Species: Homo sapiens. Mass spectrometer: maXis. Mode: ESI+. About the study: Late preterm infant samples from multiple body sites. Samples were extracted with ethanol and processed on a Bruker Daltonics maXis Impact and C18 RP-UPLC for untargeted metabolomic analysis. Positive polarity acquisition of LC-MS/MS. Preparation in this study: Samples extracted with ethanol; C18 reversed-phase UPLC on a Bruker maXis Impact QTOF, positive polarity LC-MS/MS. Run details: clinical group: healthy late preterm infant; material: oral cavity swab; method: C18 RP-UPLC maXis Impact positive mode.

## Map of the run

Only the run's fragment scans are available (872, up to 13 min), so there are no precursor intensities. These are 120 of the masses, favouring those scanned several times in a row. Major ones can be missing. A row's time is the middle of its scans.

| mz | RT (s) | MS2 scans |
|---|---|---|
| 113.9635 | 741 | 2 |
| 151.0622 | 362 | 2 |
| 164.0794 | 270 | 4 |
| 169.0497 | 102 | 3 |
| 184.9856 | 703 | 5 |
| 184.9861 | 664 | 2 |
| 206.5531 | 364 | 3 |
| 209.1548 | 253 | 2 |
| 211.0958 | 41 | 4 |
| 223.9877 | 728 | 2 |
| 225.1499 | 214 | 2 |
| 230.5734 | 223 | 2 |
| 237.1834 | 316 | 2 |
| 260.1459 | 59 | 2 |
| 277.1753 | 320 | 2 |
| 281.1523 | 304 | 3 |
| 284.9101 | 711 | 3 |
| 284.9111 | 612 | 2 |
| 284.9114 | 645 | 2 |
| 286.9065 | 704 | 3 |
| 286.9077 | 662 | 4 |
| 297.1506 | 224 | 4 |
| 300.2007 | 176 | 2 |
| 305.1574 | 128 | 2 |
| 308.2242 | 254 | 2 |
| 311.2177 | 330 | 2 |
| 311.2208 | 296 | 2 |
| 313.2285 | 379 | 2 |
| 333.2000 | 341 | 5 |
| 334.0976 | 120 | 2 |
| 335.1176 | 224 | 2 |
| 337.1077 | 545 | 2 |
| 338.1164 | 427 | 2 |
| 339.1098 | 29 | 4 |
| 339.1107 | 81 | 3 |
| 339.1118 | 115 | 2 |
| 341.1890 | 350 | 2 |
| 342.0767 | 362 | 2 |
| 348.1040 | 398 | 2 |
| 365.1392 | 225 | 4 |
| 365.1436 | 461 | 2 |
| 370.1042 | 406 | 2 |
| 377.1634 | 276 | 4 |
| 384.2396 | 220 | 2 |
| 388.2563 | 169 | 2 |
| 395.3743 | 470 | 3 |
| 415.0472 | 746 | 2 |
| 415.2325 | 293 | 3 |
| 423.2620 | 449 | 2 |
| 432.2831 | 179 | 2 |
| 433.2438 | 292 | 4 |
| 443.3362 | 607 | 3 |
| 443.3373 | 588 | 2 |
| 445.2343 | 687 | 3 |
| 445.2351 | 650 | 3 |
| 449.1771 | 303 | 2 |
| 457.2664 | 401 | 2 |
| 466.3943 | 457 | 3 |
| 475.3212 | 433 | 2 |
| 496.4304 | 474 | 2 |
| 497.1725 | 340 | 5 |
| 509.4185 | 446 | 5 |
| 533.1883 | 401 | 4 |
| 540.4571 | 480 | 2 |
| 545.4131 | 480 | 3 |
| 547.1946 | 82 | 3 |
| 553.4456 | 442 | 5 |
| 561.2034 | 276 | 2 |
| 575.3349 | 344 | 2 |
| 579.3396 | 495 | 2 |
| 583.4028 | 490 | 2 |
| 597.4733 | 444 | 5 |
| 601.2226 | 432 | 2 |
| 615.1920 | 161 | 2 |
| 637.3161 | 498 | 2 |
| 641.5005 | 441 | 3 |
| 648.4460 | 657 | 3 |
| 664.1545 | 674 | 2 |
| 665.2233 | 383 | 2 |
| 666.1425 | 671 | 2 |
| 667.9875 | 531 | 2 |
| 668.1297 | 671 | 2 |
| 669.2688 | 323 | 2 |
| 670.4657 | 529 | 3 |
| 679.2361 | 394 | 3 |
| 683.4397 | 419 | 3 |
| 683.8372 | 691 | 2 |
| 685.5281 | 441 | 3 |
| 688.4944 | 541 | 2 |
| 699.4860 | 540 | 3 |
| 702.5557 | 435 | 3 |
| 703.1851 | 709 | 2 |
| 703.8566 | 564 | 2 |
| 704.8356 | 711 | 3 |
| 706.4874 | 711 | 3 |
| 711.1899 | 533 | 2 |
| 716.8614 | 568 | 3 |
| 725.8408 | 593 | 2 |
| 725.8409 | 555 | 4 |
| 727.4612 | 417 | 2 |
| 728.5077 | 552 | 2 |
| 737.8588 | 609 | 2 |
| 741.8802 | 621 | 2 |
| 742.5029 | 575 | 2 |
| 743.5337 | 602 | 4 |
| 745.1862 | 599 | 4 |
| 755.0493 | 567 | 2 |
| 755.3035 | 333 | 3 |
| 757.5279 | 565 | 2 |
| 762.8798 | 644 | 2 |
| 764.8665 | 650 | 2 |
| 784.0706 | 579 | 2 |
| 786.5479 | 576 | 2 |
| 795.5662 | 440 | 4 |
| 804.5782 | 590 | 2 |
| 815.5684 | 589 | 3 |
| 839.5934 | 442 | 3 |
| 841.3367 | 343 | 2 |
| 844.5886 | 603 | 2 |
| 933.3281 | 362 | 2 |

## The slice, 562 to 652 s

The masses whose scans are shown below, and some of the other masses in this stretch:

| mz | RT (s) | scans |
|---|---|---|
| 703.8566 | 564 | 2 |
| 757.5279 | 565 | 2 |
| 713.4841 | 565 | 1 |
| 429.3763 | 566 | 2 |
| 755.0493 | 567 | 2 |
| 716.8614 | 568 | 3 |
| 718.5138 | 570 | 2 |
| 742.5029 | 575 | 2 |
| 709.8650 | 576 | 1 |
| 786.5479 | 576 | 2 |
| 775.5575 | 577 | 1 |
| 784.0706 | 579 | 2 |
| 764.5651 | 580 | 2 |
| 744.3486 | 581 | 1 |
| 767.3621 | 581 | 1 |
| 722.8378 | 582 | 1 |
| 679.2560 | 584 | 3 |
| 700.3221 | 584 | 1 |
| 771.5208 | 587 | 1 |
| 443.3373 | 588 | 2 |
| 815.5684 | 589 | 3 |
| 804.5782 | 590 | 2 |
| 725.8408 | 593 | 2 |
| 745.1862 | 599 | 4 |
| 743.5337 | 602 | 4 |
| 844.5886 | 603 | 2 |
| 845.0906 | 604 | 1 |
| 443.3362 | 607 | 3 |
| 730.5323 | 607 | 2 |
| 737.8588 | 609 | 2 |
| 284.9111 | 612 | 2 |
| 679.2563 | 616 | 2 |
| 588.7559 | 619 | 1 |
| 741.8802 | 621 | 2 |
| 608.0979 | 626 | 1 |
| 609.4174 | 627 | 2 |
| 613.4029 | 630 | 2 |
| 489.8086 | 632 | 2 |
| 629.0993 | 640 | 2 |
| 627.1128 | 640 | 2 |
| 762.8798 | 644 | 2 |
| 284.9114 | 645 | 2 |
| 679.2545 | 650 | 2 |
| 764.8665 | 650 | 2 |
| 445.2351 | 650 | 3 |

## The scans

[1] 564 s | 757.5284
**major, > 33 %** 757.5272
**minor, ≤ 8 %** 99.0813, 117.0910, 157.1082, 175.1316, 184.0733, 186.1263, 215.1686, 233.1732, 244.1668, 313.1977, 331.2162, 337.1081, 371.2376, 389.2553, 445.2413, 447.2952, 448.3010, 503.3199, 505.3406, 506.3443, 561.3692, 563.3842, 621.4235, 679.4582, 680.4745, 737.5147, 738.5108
Best ion formula, uncertain: C42H75N2NaO6P+. Another ion of the same compound would help confirm this.
Peak assignments: 757.5272 C42H75N2NaO6P+ (precursor) | 445.2413 C19H39N2NaO6P+ | 244.1668 C14H23NNaO+ | 175.1316 C9H19O3+ | 117.0910 C6H13O2+ | 99.0813 C6H11O+

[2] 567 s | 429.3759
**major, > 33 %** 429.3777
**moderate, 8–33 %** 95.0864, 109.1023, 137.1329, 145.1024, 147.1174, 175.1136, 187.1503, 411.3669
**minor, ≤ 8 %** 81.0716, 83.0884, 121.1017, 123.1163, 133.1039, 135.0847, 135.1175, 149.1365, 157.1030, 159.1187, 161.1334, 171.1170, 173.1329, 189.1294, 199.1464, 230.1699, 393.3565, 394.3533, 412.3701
[M+H]+ of C29H48O2; a weak lead is CCC(CCC(C)C1CCC2C3C(=O)C=C4CC(O)CCC4(C)C3CCC12C)C(C)C or something close to it. Likely class: Steroids and steroid derivatives.
Peak assignments: 429.3777 C29H49O2+ (precursor) | 411.3669 C29H47O+ (loss of H2O) | 393.3565 C29H45+ (loss of 2 H2O) | 199.1464 C15H19+ | 189.1294 C13H17O+ | 187.1503 C14H19+ | 175.1136 C12H15O+ | 173.1329 C13H17+ | 171.1170 C13H15+ | 161.1334 C12H17+ | 159.1187 C12H15+ | 157.1030 C12H13+ | 147.1174 C11H15+ | 145.1024 C11H13+ | 137.1329 C10H17+ | 135.1175 C10H15+ | 123.1163 C9H15+ | 121.1017 C9H13+ | 109.1023 C8H13+ | 95.0864 C7H11+ | 81.0716 C6H9+
Chance of each structure for C29H48O2 [M+H]+: CCC(CCC(C)C1CCC2C3C(=O)C=C4CC(O)CCC4(C)C3CCC12C)C(C)C (35%) | CCC(CCC(C)C1CCC2C3C(C=O)=C4CC(O)CCC4(C)C3CCC12C)C(C)C (7%) | Stigmastane-3,6-dione, CCC(CCC(C)C1CCC2C3CC(=O)C4CC(=O)CCC4(C)C3CCC12C)C(C)C (5%) | other (53%)

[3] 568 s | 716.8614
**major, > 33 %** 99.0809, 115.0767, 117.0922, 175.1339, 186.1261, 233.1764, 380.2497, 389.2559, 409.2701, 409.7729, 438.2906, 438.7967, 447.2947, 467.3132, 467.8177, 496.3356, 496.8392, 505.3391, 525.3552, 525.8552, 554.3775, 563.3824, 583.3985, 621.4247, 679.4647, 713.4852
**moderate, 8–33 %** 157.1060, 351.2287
Not annotated.

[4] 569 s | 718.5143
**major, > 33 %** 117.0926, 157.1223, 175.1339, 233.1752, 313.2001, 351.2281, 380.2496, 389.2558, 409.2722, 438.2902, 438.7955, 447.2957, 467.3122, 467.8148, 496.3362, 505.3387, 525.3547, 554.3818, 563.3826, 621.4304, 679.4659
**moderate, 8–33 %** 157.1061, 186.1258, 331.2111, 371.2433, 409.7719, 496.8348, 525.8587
Unassigned.

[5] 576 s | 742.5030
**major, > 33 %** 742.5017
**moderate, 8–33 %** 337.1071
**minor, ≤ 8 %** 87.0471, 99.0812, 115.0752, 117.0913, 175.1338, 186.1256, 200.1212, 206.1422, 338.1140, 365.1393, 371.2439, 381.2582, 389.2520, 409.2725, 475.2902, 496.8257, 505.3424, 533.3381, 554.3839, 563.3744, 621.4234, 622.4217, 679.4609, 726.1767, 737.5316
Tentative formulas, best first: C40H73NO9P+ 0.23.

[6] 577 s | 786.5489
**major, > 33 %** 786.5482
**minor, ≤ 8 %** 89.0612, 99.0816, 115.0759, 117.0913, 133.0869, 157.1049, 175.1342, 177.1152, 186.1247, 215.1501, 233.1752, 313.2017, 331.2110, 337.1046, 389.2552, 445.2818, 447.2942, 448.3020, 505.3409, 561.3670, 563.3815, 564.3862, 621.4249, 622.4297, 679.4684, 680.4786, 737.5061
Tentatively the lipid PC O-36:6 (C44H78NO7P, [M+Na]+). Another ion of the same compound would help confirm this.
Peak assignments: 786.5482 C44H78NNaO7P+ (precursor) | 445.2818 C25H43NaO3P+ | 233.1752 C12H25O4+ | 186.1247 C11H17NNa+ | 175.1342 C9H19O3+ | 117.0913 C6H13O2+ | 115.0759 C6H11O2+ | 99.0816 C6H11O+

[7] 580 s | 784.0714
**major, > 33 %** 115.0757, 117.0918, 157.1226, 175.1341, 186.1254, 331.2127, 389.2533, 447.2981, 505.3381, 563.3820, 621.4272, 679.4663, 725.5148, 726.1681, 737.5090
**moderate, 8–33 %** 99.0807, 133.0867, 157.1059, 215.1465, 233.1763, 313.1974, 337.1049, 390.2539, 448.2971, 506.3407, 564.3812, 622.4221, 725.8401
No confident match or formula.

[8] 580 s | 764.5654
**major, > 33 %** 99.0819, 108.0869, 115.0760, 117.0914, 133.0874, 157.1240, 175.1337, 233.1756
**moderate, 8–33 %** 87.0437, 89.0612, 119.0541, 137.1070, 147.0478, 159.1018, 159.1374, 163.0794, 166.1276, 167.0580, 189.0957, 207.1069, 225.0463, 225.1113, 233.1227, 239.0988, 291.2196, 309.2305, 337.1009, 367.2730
Elutes with scan 6, and the two masses fit one molecule, C44H78NO7P, as [M+Na]+ there and [M+H]+ here. Tentatively the lipid PC O-36:6 (C44H78NO7P, [M+H]+). A better scan would help confirm this.
Peak assignments: 233.1756 C12H25O4+ | 225.1113 C12H17O4+ | 175.1337 C9H19O3+ | 159.1374 C9H19O2+ | 159.1018 C8H15O3+ | 157.1240 C9H17O2+ | 117.0914 C6H13O2+ | 115.0760 C6H11O2+ | 99.0819 C6H11O+ | 87.0437 C4H7O2+

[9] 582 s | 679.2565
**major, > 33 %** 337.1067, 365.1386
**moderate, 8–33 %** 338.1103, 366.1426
Tentative formulas, best first: C33H43O15+ 0.26.

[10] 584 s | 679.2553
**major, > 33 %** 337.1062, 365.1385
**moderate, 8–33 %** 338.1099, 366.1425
Tentative formulas, best first: C33H43O15+ 0.17; C40H39O10+ 0.11; C28H43N2O17+ 0.09.

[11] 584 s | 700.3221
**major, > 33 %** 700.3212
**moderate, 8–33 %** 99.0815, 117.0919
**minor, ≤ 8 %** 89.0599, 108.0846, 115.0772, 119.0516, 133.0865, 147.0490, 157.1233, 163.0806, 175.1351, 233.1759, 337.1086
Low-mass fragments fit 115.0772 C6H11O2+, 89.0599 C4H9O2+.

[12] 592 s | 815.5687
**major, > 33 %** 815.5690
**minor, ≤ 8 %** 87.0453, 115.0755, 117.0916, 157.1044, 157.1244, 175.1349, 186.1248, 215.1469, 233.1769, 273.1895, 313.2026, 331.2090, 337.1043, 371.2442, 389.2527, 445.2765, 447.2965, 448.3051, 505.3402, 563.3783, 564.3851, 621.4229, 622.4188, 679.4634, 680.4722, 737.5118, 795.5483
Low-mass fragments fit 157.1244 C9H17O2+, 87.0453 C4H7O2+.

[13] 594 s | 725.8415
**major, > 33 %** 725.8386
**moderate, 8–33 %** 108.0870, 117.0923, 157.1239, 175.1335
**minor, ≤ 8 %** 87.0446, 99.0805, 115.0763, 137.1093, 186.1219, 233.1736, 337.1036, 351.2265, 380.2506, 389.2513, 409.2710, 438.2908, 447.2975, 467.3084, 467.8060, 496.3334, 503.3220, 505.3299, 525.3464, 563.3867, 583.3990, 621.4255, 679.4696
Low-mass fragments fit 137.1093 C8H13N2+, 87.0446 C4H7O2+.

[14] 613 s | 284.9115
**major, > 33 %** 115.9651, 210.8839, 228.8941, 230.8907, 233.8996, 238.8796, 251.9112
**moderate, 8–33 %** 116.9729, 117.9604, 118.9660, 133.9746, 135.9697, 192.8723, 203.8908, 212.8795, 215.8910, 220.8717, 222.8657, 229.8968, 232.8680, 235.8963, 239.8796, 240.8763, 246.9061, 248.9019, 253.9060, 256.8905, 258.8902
Reads as inorganic or metal-containing ion.

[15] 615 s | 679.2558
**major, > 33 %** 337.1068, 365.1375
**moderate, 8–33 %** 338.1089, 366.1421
Tentative formulas, best first: C28H43N2O17+ 0.10; C31H44NaO15+ 0.09.

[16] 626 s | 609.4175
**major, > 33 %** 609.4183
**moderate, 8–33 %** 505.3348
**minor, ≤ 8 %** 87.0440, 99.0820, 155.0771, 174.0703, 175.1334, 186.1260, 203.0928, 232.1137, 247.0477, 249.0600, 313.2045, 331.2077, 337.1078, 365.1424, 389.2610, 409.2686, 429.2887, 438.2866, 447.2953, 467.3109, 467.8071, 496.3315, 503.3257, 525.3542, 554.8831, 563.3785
Precursor loses C2H6O to 563.3785. Low-mass fragments fit 87.0440 C4H7O2+.

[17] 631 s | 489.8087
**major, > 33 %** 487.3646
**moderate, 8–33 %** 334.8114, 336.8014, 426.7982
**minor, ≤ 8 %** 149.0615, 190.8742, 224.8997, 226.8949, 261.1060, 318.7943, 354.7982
Reads as inorganic or metal-containing ion.

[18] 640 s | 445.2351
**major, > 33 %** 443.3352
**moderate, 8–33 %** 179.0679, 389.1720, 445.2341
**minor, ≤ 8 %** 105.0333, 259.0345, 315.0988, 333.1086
Best ion formula, uncertain: C20H39NaO7P+. Much of the strong signal is not assigned to this ion.

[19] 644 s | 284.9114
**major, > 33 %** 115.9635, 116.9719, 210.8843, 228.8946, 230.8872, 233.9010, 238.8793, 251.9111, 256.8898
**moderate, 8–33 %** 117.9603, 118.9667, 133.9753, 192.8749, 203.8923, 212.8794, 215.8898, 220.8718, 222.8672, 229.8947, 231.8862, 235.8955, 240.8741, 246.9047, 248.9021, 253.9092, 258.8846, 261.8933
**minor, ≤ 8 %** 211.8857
Reads as inorganic or metal-containing ion.

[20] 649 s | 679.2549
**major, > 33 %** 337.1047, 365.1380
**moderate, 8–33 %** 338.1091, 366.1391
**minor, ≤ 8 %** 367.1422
Tentative formulas, best first: C40H39O10+ 0.16; C28H43N2O17+ 0.10.

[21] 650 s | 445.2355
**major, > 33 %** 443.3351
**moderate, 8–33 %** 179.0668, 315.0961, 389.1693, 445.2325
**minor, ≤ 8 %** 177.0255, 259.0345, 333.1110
Best ion formula, uncertain: C20H39NaO7P+. Much of the strong signal is not assigned to this ion.

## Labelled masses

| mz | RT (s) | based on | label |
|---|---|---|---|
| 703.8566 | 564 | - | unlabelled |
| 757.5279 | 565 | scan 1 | tentatively C42H75N2NaO6P+ |
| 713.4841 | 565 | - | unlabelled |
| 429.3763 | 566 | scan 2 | tentatively CCC(CCC(C)C1CCC2C3C(=O)C=C4CC(O)CCC4(C)C3CCC12C)C(C)C or an isomer, C29H48O2 [M+H]+ |
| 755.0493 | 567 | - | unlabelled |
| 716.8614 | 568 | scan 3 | unlabelled |
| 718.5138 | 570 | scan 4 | unlabelled |
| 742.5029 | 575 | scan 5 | unlabelled |
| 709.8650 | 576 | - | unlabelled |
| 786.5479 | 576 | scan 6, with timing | probably [M+Na]+ of the molecule that gives 764.5651 (tentatively PC O-36:6) |
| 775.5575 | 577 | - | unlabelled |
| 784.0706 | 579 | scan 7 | unlabelled |
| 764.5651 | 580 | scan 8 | tentatively PC O-36:6, C44H78NO7P [M+H]+ |
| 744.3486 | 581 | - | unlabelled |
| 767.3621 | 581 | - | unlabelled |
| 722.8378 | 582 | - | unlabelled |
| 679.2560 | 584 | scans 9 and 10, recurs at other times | unlabelled (perhaps background, or a peak's tail) |
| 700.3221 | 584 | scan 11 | unlabelled |
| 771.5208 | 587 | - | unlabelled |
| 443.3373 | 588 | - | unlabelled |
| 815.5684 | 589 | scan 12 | unlabelled |
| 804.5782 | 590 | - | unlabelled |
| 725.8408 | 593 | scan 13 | unlabelled |
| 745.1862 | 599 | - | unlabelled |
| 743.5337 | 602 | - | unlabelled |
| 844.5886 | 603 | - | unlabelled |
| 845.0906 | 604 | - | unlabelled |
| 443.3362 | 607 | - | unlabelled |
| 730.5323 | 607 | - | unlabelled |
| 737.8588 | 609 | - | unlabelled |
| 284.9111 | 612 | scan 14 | probably an inorganic or metal-containing ion |
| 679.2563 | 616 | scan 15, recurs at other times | unlabelled (perhaps background, or a peak's tail) |
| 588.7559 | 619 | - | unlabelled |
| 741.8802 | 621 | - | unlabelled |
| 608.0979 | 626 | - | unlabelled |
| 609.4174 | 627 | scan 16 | unlabelled |
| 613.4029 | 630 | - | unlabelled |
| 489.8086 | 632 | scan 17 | probably an inorganic or metal-containing ion |
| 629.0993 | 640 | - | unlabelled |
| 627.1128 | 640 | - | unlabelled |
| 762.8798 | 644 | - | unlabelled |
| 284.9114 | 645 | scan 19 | probably an inorganic or metal-containing ion |
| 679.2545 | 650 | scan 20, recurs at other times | unlabelled (perhaps background, or a peak's tail) |
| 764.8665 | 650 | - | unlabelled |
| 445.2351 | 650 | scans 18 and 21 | tentatively C20H39NaO7P+ (the spectrum may be mixed) |

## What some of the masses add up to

- At 580 s, 2 masses probably come from one molecule, tentatively PC O-36:6 (C44H78NO7P): 764.5651 [M+H]+ and 786.5479 [M+Na]+.